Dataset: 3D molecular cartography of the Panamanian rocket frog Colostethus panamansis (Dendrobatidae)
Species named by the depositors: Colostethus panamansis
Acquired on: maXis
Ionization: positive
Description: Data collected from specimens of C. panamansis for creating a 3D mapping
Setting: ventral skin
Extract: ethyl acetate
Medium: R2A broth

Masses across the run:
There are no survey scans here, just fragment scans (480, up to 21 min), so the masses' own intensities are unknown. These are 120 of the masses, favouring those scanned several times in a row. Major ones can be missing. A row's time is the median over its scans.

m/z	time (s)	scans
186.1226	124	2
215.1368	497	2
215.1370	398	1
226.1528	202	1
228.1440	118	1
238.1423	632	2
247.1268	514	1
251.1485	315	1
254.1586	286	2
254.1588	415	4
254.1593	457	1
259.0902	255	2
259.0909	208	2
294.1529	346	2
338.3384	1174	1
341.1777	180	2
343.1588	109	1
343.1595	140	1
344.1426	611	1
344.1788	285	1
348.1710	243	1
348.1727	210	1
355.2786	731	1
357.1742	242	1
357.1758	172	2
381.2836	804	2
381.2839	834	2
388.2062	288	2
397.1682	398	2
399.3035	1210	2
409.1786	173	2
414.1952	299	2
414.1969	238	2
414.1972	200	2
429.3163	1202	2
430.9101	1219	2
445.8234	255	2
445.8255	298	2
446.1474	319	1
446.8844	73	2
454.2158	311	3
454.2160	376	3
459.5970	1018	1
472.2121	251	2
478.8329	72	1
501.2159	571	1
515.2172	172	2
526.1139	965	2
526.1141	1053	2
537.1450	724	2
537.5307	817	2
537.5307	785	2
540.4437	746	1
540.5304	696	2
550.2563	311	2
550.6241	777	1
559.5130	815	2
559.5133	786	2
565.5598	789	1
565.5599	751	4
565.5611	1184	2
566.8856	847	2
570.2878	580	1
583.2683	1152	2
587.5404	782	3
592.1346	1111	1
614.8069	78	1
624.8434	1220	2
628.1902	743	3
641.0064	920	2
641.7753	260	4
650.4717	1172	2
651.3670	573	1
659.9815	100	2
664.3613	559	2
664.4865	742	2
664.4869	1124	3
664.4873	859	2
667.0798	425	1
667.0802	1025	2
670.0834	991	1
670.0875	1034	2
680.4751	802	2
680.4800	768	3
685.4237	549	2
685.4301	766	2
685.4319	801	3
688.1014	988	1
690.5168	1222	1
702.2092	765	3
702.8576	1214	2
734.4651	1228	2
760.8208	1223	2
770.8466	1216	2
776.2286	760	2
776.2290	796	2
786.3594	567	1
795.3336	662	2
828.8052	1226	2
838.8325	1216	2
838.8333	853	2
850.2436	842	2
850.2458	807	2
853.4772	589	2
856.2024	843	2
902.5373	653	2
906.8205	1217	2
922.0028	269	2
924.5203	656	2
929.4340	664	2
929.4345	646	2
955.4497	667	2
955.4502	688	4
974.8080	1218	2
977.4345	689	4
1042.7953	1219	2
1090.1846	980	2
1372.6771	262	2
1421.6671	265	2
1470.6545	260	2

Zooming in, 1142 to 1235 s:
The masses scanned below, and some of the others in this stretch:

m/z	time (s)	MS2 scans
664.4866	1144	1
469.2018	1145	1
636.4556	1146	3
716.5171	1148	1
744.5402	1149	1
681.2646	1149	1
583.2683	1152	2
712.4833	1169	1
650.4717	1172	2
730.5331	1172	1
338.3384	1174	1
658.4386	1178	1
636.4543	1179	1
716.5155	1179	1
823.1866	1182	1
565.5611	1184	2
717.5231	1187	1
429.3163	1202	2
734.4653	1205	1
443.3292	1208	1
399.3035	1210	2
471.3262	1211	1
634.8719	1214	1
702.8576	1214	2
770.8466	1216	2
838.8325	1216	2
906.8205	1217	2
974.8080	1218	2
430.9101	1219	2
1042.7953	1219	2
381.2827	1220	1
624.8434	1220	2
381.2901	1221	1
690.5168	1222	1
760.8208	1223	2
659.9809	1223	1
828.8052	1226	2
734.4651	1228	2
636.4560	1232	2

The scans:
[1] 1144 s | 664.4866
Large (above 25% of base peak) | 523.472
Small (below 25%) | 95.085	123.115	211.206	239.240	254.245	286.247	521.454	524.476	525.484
The ion is C35H71NO8P+.

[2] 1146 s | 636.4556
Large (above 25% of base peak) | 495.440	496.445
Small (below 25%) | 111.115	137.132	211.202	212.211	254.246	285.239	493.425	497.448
C33H67NO8P+; most likely C33H66NO8P as [M+H]+. No structure assigned.

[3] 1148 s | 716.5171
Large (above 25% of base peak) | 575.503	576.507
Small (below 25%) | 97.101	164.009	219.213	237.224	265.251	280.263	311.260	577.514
C39H75NO8P+; most likely C39H74NO8P as [M+H]+. No structure assigned.

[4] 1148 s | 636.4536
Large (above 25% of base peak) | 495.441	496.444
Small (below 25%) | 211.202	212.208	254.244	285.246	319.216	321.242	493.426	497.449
C33H67NO8P+; most likely C33H66NO8P as [M+H]+. No structure assigned.

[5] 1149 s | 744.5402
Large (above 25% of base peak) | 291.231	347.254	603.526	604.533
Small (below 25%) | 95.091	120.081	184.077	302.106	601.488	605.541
Neutral losses: C2H8NO4P to 603.526.

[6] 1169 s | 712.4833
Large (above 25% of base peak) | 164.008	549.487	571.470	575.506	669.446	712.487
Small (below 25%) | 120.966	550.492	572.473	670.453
C37H72NNaO8P+; most likely C37H72NO8P as [M+Na]+. No structure assigned. Likely class: Glycerophospholipids.

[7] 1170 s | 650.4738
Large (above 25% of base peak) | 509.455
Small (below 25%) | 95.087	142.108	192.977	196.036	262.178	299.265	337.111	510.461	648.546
PE 29:0, C34H68NO8P, [M+H]+; phosphatidylethanolamine by its class-specific fragments.

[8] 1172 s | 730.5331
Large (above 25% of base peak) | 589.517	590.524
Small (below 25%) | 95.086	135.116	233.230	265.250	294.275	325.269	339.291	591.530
C40H77NO8P+; most likely C40H76NO8P as [M+H]+. No structure assigned.

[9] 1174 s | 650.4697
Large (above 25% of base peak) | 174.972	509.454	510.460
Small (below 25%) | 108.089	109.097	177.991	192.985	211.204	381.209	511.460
Tentative composition C34H69NO8P+.

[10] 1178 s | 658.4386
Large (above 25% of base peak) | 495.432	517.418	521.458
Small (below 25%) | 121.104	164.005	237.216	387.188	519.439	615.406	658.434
C33H66NNaO8P+; most likely C33H66NO8P as [M+Na]+. No structure assigned. This ion alone may not settle the call.

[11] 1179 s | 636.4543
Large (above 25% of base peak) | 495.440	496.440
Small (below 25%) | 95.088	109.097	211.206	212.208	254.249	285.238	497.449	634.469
The ion is C33H67NO8P+.

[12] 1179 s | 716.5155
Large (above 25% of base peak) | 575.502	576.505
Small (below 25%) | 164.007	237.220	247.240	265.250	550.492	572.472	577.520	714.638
The ion is C39H75NO8P+.

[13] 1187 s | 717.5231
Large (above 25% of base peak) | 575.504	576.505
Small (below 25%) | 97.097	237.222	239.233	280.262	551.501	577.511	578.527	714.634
Tentative composition C39H75NO8P+. What was isolated is the M+1 isotope of that ion.

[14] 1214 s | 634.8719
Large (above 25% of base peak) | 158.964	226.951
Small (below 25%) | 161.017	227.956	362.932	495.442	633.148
Likely salt cluster ion.

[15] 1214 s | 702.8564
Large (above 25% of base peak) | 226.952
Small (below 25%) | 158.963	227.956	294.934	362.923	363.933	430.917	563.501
Reads as salt cluster ion (C7H14O21P2Na9+). A better scan would help confirm this.

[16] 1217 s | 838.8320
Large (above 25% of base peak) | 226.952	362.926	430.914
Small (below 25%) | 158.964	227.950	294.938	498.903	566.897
Reads as salt cluster ion (C9H8O17F12P2Na7+).

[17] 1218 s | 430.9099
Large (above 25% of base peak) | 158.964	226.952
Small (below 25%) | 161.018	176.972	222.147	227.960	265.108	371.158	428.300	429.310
Likely salt cluster ion.

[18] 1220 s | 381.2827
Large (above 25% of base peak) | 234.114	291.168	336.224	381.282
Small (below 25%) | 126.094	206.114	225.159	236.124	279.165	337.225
Tentative composition C20H37N4O3+. A better scan would help confirm this.

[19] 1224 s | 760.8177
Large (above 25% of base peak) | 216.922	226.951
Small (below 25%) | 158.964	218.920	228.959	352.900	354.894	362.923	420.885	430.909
Reads as salt cluster ion (C10H10O20ClNa12+).

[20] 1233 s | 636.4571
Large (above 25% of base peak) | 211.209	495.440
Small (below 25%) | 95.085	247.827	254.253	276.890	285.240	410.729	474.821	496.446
phosphatidylethanolamine; PE 28:0; C33H66NO8P; [M+H]+. Sum composition; the individual chains are not resolved.

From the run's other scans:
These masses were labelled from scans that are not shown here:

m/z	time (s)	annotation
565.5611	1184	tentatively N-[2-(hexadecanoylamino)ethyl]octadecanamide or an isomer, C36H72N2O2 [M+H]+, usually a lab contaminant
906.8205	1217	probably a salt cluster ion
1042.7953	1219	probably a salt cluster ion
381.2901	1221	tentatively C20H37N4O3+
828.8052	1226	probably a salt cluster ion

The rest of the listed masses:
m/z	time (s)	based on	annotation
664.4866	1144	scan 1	C35H71NO8P+
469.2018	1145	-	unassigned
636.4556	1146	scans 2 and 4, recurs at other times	probably C33H66NO8P [M+H]+ (perhaps background, or a peak's tail)
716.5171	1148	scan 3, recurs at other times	probably C39H74NO8P [M+H]+ (perhaps background, or a peak's tail)
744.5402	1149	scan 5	unassigned
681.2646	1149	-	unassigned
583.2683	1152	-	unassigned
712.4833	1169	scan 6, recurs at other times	probably C37H72NO8P [M+Na]+ (perhaps background, or a peak's tail)
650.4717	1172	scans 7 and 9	PE 29:0, C34H68NO8P [M+H]+
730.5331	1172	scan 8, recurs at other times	probably C40H76NO8P [M+H]+ (perhaps background, or a peak's tail)
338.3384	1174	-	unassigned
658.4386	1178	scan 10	probably C33H66NO8P [M+Na]+
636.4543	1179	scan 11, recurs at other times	C33H67NO8P+ (perhaps background, or a peak's tail)
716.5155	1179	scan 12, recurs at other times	C39H75NO8P+ (perhaps background, or a peak's tail)
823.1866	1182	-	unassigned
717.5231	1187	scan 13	perhaps an isotope peak of C39H75NO8P+
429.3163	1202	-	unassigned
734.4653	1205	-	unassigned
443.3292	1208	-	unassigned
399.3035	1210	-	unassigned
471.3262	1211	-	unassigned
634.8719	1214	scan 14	probably a salt cluster ion
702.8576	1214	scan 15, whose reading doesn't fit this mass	unassigned
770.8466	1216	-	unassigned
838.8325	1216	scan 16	probably a salt cluster ion
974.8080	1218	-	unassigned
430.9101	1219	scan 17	probably a salt cluster ion
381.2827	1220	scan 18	tentatively C20H37N4O3+
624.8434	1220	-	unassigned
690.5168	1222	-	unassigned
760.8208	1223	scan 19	probably a salt cluster ion
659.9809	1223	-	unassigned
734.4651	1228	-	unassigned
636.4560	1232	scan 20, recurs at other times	PE 28:0, C33H66NO8P [M+H]+ (perhaps background, or a peak's tail)